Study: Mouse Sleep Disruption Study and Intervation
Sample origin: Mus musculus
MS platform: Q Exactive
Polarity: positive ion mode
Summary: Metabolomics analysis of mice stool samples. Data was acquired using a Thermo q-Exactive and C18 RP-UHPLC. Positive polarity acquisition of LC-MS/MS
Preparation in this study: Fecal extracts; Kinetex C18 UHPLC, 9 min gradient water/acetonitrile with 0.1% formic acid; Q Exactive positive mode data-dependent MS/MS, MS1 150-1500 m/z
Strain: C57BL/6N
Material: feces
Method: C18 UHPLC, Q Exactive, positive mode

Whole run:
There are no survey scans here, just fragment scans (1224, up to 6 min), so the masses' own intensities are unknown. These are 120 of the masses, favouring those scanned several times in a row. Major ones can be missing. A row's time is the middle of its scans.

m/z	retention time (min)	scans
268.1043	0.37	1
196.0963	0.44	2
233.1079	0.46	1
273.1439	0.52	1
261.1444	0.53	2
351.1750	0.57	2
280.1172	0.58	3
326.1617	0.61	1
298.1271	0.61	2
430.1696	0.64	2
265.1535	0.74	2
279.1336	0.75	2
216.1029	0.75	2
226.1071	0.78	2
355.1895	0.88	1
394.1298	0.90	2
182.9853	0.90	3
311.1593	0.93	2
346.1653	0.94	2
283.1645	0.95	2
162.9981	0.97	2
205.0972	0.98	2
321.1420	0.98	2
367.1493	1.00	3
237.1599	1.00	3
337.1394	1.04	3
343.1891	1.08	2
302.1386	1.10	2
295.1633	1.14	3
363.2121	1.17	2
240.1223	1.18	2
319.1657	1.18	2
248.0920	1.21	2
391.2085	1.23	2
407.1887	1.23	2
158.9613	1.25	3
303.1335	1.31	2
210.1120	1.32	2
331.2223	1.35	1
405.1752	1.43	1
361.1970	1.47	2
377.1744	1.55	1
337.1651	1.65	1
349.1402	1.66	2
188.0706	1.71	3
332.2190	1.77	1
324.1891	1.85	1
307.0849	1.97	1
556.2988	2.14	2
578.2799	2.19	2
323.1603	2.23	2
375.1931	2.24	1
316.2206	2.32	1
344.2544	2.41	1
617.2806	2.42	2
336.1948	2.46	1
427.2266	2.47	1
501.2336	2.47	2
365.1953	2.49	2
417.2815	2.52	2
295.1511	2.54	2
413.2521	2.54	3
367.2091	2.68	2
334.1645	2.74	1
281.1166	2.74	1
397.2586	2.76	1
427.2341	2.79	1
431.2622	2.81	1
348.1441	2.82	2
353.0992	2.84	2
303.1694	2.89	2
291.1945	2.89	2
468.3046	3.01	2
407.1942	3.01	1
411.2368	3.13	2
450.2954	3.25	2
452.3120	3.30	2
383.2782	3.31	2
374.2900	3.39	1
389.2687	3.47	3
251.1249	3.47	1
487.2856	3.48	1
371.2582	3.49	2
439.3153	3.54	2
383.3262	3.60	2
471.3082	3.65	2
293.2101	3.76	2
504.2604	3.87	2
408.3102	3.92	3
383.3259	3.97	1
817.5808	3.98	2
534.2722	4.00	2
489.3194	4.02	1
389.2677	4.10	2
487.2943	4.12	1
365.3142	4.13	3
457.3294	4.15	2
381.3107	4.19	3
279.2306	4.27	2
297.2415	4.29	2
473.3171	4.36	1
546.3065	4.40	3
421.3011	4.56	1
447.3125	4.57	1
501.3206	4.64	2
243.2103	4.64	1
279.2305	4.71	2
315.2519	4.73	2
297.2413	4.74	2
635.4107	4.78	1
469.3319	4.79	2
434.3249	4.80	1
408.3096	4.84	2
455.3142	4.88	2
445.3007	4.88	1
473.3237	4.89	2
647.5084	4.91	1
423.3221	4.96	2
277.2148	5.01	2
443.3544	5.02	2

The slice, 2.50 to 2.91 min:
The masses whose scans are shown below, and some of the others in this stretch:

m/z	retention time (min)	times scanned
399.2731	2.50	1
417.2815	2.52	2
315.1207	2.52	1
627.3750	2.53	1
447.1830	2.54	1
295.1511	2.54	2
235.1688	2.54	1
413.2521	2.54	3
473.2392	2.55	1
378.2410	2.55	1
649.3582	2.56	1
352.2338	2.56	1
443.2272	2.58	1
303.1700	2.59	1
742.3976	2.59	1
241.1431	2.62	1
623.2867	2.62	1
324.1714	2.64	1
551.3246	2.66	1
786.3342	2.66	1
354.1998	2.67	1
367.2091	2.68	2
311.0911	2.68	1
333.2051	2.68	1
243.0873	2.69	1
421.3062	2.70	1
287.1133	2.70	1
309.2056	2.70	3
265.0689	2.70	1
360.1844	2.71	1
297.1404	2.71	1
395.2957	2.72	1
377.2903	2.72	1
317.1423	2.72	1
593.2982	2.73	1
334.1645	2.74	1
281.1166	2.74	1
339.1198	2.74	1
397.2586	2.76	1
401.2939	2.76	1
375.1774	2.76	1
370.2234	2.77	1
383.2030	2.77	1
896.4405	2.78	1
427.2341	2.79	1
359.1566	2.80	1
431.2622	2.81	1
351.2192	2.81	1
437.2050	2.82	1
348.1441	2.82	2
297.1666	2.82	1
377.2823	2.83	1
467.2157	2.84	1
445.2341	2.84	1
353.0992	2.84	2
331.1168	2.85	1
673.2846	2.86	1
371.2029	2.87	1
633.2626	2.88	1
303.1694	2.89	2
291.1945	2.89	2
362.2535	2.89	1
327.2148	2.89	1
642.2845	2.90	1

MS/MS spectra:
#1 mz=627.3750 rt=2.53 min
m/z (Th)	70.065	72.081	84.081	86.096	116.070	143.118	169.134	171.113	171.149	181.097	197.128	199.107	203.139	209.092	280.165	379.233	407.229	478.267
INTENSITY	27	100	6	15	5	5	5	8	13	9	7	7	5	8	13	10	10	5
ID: C29H51N6O9+; most likely C29H50N6O9 as [M+H]+. No structure assigned.
Possible structures for C29H50N6O9 [M+H]+ (probability): CC(C)CC(NC(=O)C(C)NC(=O)C(NC(=O)C(NC(=O)C1CCCN1C(=O)C(N)CCC(=O)O)C(C)C)C(C)C)C(=O)O (in silico) 0.12; not listed 0.88
Peak formulas, by exact mass: 70.065 = C4H8N+; 72.081 = C4H10N+; 84.081 = C5H10N+; 86.096 = C5H12N+; 116.070 = C5H10NO2+; 143.118 = C7H15N2O+; 169.134 = C9H17N2O+; 171.113 = C8H15N2O2+; 171.149 = C9H19N2O+; 181.097 = C9H13N2O2+; 197.128 = C10H17N2O2+; 199.107 = C9H15N2O3+; 203.139 = C9H19N2O3+; 209.092 = C10H13N2O3+; 280.165 = C14H22N3O3+

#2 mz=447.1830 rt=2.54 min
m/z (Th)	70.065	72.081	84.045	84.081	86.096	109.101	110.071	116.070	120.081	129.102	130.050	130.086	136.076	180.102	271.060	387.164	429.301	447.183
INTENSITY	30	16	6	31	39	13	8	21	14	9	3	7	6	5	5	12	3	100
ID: Mass differences fit C2H4O2 to 387.164. Low-mass fragments fit 130.050 C5H8NO3+, 120.081 C8H10N+, 116.070 C5H10NO2+, 109.101 C8H13+, 86.096 C5H12N+, 84.081 C5H10N+, 84.045 C4H6NO+, 72.081 C4H10N+, 70.065 C4H8N+. Commonly read as 120.081 (phenylalanine immonium), 86.096 (leucine or isoleucine immonium), 84.081 (lysine or pipecolate immonium), though other structures fit. Formula: undetermined. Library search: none.

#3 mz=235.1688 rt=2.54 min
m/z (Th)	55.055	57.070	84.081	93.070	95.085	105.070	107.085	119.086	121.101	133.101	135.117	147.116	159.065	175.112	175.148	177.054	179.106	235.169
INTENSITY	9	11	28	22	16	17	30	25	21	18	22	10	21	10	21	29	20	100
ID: Mass differences fit C4H8 to 179.106, C2H4O2 to 175.148. Low-mass fragments fit 147.116 C11H15+, 135.117 C10H15+, 133.101 C10H13+, 121.101 C9H13+, 119.086 C9H11+, 107.085 C8H11+, 105.070 C8H9+, 95.085 C7H11+, 93.070 C7H9+, 84.081 C5H10N+, 57.070 C4H9+, 55.055 C4H7+. Commonly read as 84.081 (lysine or pipecolate immonium), though other structures fit. Formula: undetermined. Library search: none.

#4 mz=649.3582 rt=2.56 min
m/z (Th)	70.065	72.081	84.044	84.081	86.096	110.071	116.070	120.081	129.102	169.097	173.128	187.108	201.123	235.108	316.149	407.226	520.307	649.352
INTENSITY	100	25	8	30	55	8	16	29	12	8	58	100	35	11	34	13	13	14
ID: Appears at about the same time as scan 1, and together they fit one molecule, C29H50N6O9, as [M+H]+ there and [M+Na]+ here. Going by this scan only: C31H49N6O9+; most likely C31H48N6O9 as [M+H]+. No structure assigned.
Peak formulas, by exact mass: 70.065 = C4H8N+; 72.081 = C4H10N+; 84.044 = C4H6NO+; 84.081 = C5H10N+; 86.096 = C5H12N+; 110.071 = C5H8N3+; 116.070 = C5H10NO2+; 120.081 = C8H10N+; 129.102 = C6H13N2O+; 169.097 = C8H13N2O2+; 173.128 = C8H17N2O2+; 187.108 = C8H15N2O3+; 201.123 = C9H17N2O3+; 235.108 = C12H15N2O3+; 316.149 = C13H22N3O6+; 649.352 = C31H49N6O9+ (precursor)

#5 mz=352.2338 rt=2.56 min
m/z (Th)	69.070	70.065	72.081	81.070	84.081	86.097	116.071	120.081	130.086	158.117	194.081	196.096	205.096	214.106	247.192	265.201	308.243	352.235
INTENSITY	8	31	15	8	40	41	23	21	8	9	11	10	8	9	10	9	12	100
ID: Mass differences fit CO2 to 308.243. Low-mass fragments fit 120.081 C8H10N+, 116.071 C5H10NO2+, 86.097 C5H12N+, 84.081 C5H10N+, 81.070 C6H9+, 72.081 C4H10N+, 70.065 C4H8N+, 69.070 C5H9+. Commonly read as 120.081 (phenylalanine immonium), 86.097 (leucine or isoleucine immonium), 84.081 (lysine or pipecolate immonium), though other structures fit. Formula candidates: C16H34NO7+ 0.16. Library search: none.

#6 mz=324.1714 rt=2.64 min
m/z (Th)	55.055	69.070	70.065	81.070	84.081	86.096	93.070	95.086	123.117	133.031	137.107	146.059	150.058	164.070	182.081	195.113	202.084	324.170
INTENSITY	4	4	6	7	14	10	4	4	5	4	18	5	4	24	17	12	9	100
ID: Low-mass fragments fit 137.107 C8H13N2+, 123.117 C9H15+, 95.086 C7H11+, 93.070 C7H9+, 86.096 C5H12N+, 84.081 C5H10N+, 81.070 C6H9+, 70.065 C4H8N+, 69.070 C5H9+, 55.055 C4H7+. Commonly read as 86.096 (leucine or isoleucine immonium), 84.081 (lysine or pipecolate immonium), 70.065 (proline immonium), though other structures fit. Formula: undetermined. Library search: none.

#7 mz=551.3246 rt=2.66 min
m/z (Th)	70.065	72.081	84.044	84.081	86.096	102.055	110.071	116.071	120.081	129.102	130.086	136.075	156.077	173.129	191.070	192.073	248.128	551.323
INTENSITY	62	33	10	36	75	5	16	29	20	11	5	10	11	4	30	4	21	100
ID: C31H43N4O5+; most likely C31H42N4O5 as [M+H]+. No structure assigned. This scan alone may not settle the call.
Peak formulas, by exact mass: 70.065 = C4H8N+; 72.081 = C4H10N+; 84.044 = C4H6NO+; 84.081 = C5H10N+; 86.096 = C5H12N+; 102.055 = C4H8NO2+; 110.071 = C5H8N3+; 116.071 = C5H10NO2+; 120.081 = C8H10N+; 129.102 = C6H13N2O+; 136.075 = C8H10NO+; 156.077 = C6H10N3O2+; 173.129 = C8H17N2O2+; 191.070 = C11H11O3+; 248.128 = C14H18NO3+; 551.323 = C31H43N4O5+ (precursor)

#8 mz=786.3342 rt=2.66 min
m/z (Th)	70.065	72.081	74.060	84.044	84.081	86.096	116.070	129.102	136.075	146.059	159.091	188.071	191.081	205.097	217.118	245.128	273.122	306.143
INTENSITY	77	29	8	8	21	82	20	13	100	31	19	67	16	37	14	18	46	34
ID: Low-mass fragments fit 159.091 C10H11N2+, 116.070 C5H10NO2+, 86.096 C5H12N+, 84.081 C5H10N+, 84.044 C4H6NO+, 74.060 C3H8NO+, 72.081 C4H10N+, 70.065 C4H8N+. Commonly read as 159.091 (tryptophan immonium), 86.096 (leucine or isoleucine immonium), 84.081 (lysine or pipecolate immonium), though other structures fit. Formula: undetermined. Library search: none.

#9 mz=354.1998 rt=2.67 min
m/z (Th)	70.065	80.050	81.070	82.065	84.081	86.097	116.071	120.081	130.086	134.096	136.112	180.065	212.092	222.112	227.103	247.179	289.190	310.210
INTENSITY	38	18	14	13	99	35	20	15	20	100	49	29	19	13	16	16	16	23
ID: Mass differences fit CO2 to 310.210. Low-mass fragments fit 136.112 C9H14N+, 134.096 C9H12N+, 120.081 C8H10N+, 116.071 C5H10NO2+, 86.097 C5H12N+, 84.081 C5H10N+, 82.065 C5H8N+, 81.070 C6H9+, 80.050 C5H6N+, 70.065 C4H8N+. Commonly read as 120.081 (phenylalanine immonium), 86.097 (leucine or isoleucine immonium), 84.081 (lysine or pipecolate immonium), though other structures fit. Formula: undetermined. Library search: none.

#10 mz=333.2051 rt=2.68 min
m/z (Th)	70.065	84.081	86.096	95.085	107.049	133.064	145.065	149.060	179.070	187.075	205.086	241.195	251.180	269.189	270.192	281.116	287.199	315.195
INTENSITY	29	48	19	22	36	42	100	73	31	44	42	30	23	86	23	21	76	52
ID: Mass differences fit H2O to 315.195, CH2O2 to 287.199, CH2O2 + H2O to 269.189. Low-mass fragments fit 95.085 C7H11+, 86.096 C5H12N+, 84.081 C5H10N+, 70.065 C4H8N+. Commonly read as 86.096 (leucine or isoleucine immonium), 84.081 (lysine or pipecolate immonium), 70.065 (proline immonium), though other structures fit. Formula: undetermined. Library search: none.

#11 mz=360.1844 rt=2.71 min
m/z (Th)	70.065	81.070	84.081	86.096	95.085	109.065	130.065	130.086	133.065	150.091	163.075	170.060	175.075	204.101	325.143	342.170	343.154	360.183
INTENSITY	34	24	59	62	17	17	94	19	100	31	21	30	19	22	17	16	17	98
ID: Low-mass fragments fit 130.065 C9H8N+, 95.085 C7H11+, 86.096 C5H12N+, 84.081 C5H10N+, 81.070 C6H9+, 70.065 C4H8N+. Commonly read as 130.065 (indole methylene), 86.096 (leucine or isoleucine immonium), 84.081 (lysine or pipecolate immonium), though other structures fit. Formula candidates: C17H30NO5S+ 0.16. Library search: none.

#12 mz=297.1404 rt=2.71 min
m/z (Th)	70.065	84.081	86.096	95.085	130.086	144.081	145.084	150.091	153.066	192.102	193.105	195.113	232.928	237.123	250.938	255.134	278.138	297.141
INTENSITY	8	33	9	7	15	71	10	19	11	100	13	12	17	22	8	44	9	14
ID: Low-mass fragments fit 144.081 C10H10N+, 95.085 C7H11+, 86.096 C5H12N+, 84.081 C5H10N+, 70.065 C4H8N+. Commonly read as 84.081 (lysine or pipecolate immonium), though other structures fit. Formula: undetermined. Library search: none.

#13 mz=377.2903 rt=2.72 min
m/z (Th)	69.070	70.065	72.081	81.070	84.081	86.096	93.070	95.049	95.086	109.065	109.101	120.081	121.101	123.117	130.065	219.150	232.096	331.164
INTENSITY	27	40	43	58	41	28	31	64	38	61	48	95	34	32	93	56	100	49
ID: Low-mass fragments fit 130.065 C9H8N+, 123.117 C9H15+, 121.101 C9H13+, 120.081 C8H10N+, 109.101 C8H13+, 95.086 C7H11+, 93.070 C7H9+, 86.096 C5H12N+, 84.081 C5H10N+, 81.070 C6H9+, 72.081 C4H10N+, 70.065 C4H8N+, 69.070 C5H9+. Commonly read as 130.065 (indole methylene), 120.081 (phenylalanine immonium), 86.096 (leucine or isoleucine immonium), though other structures fit. Formula: undetermined. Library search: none.

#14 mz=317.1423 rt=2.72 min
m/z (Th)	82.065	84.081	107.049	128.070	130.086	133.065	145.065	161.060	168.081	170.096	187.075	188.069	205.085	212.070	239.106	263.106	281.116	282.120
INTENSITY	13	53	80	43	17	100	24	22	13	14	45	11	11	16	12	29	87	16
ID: Reads as calcium adduct ion (CaC14H28NO2Cl+).

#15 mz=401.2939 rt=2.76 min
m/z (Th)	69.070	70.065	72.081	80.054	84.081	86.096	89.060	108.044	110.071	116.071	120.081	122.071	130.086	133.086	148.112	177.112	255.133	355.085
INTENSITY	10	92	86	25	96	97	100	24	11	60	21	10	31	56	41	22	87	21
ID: Low-mass fragments fit 148.112 C10H14N+, 120.081 C8H10N+, 116.071 C5H10NO2+, 89.060 C4H9O2+, 86.096 C5H12N+, 84.081 C5H10N+, 72.081 C4H10N+, 70.065 C4H8N+, 69.070 C5H9+. Commonly read as 120.081 (phenylalanine immonium), 89.060 (polyethylene glycol unit), 86.096 (leucine or isoleucine immonium), though other structures fit. Formula: undetermined. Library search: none.

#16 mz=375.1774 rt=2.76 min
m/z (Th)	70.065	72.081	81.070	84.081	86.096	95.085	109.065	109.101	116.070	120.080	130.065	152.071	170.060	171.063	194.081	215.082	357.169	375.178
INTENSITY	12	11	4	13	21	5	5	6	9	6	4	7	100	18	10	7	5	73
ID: Low-mass fragments fit 120.080 C8H10N+, 116.070 C5H10NO2+, 109.101 C8H13+, 86.096 C5H12N+, 84.081 C5H10N+, 72.081 C4H10N+, 70.065 C4H8N+. Commonly read as 86.096 (leucine or isoleucine immonium), though other structures fit. Formula: undetermined. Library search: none.

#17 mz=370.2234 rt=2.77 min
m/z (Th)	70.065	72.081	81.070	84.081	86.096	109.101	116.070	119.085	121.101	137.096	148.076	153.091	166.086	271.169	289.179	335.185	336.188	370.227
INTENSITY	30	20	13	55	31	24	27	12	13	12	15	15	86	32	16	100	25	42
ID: Best ion formula, uncertain: C19H32NO6+. This scan alone may not settle the call.
Peak formulas, by exact mass: 81.070 = C6H9+; 109.101 = C8H13+; 119.085 = C9H11+; 121.101 = C9H13+; 137.096 = C9H13O+; 153.091 = C9H13O2+; 166.086 = C9H12NO2+; 271.169 = C18H23O2+; 289.179 = C18H25O3+; 335.185 = C19H27O5+ (loss of H2O + NH3)

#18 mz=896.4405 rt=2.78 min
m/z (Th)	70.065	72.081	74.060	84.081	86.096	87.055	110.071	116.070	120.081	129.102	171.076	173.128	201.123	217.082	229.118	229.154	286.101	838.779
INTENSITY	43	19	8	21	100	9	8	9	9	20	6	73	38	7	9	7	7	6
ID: Best ion formula, uncertain: C39H62N9O15+.
Peak formulas, by exact mass: 70.065 = C4H8N+; 72.081 = C4H10N+; 74.060 = C3H8NO+; 84.081 = C5H10N+; 86.096 = C5H12N+; 87.055 = C3H7N2O+; 110.071 = C5H8N3+; 116.070 = C5H10NO2+; 120.081 = C8H10N+; 129.102 = C6H13N2O+; 171.076 = C7H11N2O3+; 173.128 = C8H17N2O2+; 201.123 = C9H17N2O3+; 229.154 = C11H21N2O3+

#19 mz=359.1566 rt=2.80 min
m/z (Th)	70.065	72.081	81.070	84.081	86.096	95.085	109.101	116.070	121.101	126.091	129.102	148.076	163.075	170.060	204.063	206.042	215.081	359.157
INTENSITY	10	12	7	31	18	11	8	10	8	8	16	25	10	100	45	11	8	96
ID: Best ion formula, uncertain: C17H24N2NaO5+. This scan alone may not settle the call.
Peak formulas, by exact mass: 70.065 = C4H8N+; 72.081 = C4H10N+; 81.070 = C6H9+; 84.081 = C5H10N+; 86.096 = C5H12N+; 95.085 = C7H11+; 109.101 = C8H13+; 116.070 = C5H10NO2+; 121.101 = C9H13+; 126.091 = C7H12NO+; 129.102 = C6H13N2O+; 148.076 = C9H10NO+; 163.075 = C10H11O2+ (loss of C7H13N2NaO3); 170.060 = C11H8NO+; 204.063 = C9H11NNaO3+ (loss of C8H13NO2); 206.042 = C8H9NNaO4+ (loss of C9H15NO); 215.081 = C12H11N2O2+; 359.157 = C17H24N2NaO5+ (precursor)

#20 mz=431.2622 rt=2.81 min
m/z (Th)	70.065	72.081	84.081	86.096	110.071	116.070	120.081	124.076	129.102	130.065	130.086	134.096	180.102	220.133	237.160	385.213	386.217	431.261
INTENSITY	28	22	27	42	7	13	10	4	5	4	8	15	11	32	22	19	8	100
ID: Low-mass fragments fit 134.096 C9H12N+, 130.065 C9H8N+, 120.081 C8H10N+, 116.070 C5H10NO2+, 86.096 C5H12N+, 84.081 C5H10N+, 72.081 C4H10N+, 70.065 C4H8N+. Commonly read as 120.081 (phenylalanine immonium), 86.096 (leucine or isoleucine immonium), 84.081 (lysine or pipecolate immonium), though other structures fit. Formula candidates: C23H35N4O4+ 0.11. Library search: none.

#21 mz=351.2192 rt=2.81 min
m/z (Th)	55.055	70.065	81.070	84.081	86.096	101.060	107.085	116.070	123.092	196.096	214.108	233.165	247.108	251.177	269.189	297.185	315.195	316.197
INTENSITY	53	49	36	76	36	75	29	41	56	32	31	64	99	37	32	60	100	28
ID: Low-mass fragments fit 123.092 C7H11N2+, 116.070 C5H10NO2+, 107.085 C8H11+, 86.096 C5H12N+, 84.081 C5H10N+, 81.070 C6H9+, 70.065 C4H8N+, 55.055 C4H7+. Commonly read as 86.096 (leucine or isoleucine immonium), 84.081 (lysine or pipecolate immonium), 70.065 (proline immonium), though other structures fit. Formula: undetermined. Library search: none.

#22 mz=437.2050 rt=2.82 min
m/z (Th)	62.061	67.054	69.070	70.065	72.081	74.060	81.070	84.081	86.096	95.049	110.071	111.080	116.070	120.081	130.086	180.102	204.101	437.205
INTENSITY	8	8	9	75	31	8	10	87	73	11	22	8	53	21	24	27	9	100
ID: C23H30N2NaO5+; most likely C23H30N2O5 as [M+Na]+. No structure assigned. This ion alone may not settle the call.
Peak formulas, by exact mass: 62.061 = C2H8NO+; 67.054 = C5H7+; 69.070 = C5H9+; 70.065 = C4H8N+; 72.081 = C4H10N+; 74.060 = C3H8NO+; 81.070 = C6H9+; 84.081 = C5H10N+; 86.096 = C5H12N+; 95.049 = C6H7O+; 111.080 = C7H11O+; 116.070 = C5H10NO2+; 120.081 = C8H10N+; 180.102 = C10H14NO2+; 204.101 = C12H14NO2+; 437.205 = C23H30N2NaO5+ (precursor)

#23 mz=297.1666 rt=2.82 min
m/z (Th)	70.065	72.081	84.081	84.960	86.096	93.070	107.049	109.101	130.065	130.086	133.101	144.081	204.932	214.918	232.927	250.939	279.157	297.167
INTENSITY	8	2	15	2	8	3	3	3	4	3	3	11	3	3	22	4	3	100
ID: Mass differences fit H2O to 279.157. Low-mass fragments fit 144.081 C10H10N+, 133.101 C10H13+, 109.101 C8H13+, 93.070 C7H9+, 86.096 C5H12N+, 84.081 C5H10N+, 72.081 C4H10N+, 70.065 C4H8N+. Commonly read as 86.096 (leucine or isoleucine immonium), 84.081 (lysine or pipecolate immonium), 70.065 (proline immonium), though other structures fit. Formula: undetermined. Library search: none.

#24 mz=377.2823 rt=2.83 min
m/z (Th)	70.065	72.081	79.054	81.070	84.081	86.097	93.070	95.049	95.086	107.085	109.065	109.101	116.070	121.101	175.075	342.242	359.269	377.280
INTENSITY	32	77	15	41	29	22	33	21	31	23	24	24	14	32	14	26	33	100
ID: Best ion formula, uncertain: C22H37N2O3+.
Peak formulas, by exact mass: 70.065 = C4H8N+; 72.081 = C4H10N+; 79.054 = C6H7+; 81.070 = C6H9+; 84.081 = C5H10N+; 86.097 = C5H12N+; 93.070 = C7H9+; 95.049 = C6H7O+; 95.086 = C7H11+; 107.085 = C8H11+; 109.065 = C7H9O+; 109.101 = C8H13+; 116.070 = C5H10NO2+; 121.101 = C9H13+; 175.075 = C11H11O2+; 342.242 = C22H32NO2+ (loss of H2O + NH3); 359.269 = C22H35N2O2+ (loss of H2O); 377.280 = C22H37N2O3+ (precursor)

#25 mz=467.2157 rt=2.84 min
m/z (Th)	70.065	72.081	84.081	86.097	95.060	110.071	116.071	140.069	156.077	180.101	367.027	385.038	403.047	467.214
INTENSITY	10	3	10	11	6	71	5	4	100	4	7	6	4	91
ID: Best ion formula, uncertain: C24H32N2NaO6+. This ion alone may not settle the call.

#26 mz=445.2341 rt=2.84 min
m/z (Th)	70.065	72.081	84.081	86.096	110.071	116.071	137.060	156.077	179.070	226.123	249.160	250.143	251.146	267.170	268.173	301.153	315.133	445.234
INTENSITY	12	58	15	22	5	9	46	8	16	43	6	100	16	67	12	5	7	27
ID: Tentatively JBIR-94, COc1cc(CCC(=O)NCCCCNC(=O)CCc2ccc(O)c(OC)c2)ccc1O (C24H32N2O6, [M+H]+). Class: Phenols.
Possible structures for C24H32N2O6 [M+H]+ (probability): JBIR-94, COc1cc(CCC(=O)NCCCCNC(=O)CCc2ccc(O)c(OC)c2)ccc1O 0.65; not listed 0.35
Peak formulas, by exact mass: 70.065 = C4H8N+; 72.081 = C4H10N+; 84.081 = C5H10N+; 86.096 = C5H12N+; 116.071 = C5H10NO2+; 137.060 = C8H9O2+; 179.070 = C10H11O3+; 226.123 = C15H16NO+; 249.160 = C14H21N2O2+ (loss of C10H12O4); 250.143 = C14H20NO3+ (loss of C10H13NO3); 267.170 = C14H23N2O3+ (loss of C10H10O3); 301.153 = C17H21N2O3+ (loss of C7H12O3); 315.133 = C17H19N2O4+ (loss of C7H14O2); 445.234 = C24H33N2O6+ (precursor)

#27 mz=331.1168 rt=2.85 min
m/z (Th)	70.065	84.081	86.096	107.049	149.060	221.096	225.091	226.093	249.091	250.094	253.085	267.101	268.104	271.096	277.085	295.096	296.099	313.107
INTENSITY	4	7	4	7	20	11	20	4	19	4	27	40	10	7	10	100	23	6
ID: C18H19O6+; most likely C18H18O6 as [M+H]+. No structure assigned.
Possible structures for C18H18O6 [M+H]+ (probability): O=C(O)CCc1ccc(O)c(-c2cc(CCC(=O)O)ccc2O)c1 0.26; O=C(O)CCc1ccc(Oc2cc(CCC(=O)O)ccc2O)cc1 0.08; not listed 0.66
Peak formulas, by exact mass: 107.049 = C7H7O+; 149.060 = C9H9O2+ (loss of C9H10O4); 221.096 = C16H13O+ (loss of C2H6O5); 225.091 = C15H13O2+ (loss of C3H6O4); 249.091 = C17H13O2+; 253.085 = C16H13O3+ (loss of C2H6O3); 267.101 = C17H15O3+ (loss of CH2O2 + H2O); 271.096 = C16H15O4+ (loss of C2H4O2); 277.085 = C18H13O3+ (loss of 3 H2O); 295.096 = C18H15O4+ (loss of 2 H2O); 313.107 = C18H17O5+ (loss of H2O)

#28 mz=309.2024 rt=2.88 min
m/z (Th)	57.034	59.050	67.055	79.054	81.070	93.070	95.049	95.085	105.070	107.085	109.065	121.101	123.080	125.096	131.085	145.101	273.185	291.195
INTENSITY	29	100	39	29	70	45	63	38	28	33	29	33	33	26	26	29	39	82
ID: Low-mass fragments fit 107.085 C8H11+, 105.070 C8H9+, 95.085 C7H11+, 93.070 C7H9+, 81.070 C6H9+, 79.054 C6H7+, 67.055 C5H7+, 59.050 C3H7O+, 57.034 C3H5O+. Formula: undetermined. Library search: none.

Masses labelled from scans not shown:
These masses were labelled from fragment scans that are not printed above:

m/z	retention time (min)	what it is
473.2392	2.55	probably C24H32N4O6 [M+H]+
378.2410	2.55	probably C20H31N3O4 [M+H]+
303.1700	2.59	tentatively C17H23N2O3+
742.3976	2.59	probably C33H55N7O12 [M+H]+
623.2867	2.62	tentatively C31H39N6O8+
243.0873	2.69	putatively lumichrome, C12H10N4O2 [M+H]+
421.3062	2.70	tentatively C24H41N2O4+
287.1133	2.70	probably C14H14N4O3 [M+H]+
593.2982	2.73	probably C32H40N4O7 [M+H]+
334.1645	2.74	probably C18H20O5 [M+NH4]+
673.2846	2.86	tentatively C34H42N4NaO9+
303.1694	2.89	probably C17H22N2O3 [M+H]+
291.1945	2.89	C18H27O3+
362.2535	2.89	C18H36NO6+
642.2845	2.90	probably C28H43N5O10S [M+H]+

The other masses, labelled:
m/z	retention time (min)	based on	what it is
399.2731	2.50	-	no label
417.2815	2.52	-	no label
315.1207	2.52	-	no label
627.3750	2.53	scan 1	probably C29H50N6O9 [M+H]+
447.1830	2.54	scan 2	no label
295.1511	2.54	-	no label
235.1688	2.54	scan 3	no label
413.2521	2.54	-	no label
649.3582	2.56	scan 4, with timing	probably C31H48N6O9 [M+H]+, though it may just be [M+Na]+ of the molecule that gives 627.3750 (C29H50N6O9)
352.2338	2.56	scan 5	no label
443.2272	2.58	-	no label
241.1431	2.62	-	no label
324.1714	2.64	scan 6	no label
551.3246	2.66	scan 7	probably C31H42N4O5 [M+H]+
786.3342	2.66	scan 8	no label
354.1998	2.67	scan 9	no label
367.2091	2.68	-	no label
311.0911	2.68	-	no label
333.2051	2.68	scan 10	no label
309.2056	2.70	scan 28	no label
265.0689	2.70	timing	probably [M+Na]+ of the molecule that gives 243.0873 (putatively lumichrome)
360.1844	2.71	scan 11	no label
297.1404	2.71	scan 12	no label
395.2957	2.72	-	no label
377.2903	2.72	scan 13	no label
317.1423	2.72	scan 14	probably a calcium adduct ion
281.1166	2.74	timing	probably [M+H-2H2O]+ of the molecule that gives 334.1645 (C18H20O5)
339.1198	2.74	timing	probably [M+Na]+ of the molecule that gives 334.1645 (C18H20O5)
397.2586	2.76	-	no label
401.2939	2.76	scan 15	no label
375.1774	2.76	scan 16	no label
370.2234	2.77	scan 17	tentatively C19H32NO6+
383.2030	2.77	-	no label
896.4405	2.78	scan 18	tentatively C39H62N9O15+
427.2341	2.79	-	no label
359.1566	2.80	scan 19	tentatively C17H24N2NaO5+
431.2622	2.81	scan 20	no label
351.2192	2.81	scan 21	no label
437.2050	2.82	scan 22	probably C23H30N2O5 [M+Na]+
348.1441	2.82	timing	probably [M+NH4]+ of the molecule that gives 331.1168 (C18H18O6)
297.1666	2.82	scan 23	no label
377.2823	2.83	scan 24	tentatively C22H37N2O3+
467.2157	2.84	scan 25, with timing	probably [M+Na]+ of the molecule that gives 445.2341 (tentatively JBIR-94)
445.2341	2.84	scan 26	tentatively JBIR-94, C24H32N2O6 [M+H]+
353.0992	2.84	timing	probably [M+Na]+ of the molecule that gives 331.1168 (C18H18O6)
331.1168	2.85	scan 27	probably C18H18O6 [M+H]+
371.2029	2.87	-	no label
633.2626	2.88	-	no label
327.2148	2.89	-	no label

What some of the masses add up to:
- At 2.69 min, 2 masses probably come from one molecule, putatively lumichrome (C12H10N4O2): 243.0873 [M+H]+ and 265.0689 [M+Na]+.
- At 2.74 min, 3 masses probably come from one molecule, C18H20O5: 334.1645 [M+NH4]+, 339.1198 [M+Na]+ and 281.1166 [M+H-2H2O]+.
- At 2.84 min, 2 masses probably come from one molecule, tentatively JBIR-94 (C24H32N2O6): 445.2341 [M+H]+ and 467.2157 [M+Na]+.
- At 2.85 min, 3 masses probably come from one molecule, C18H18O6: 331.1168 [M+H]+, 353.0992 [M+Na]+ and 348.1441 [M+NH4]+.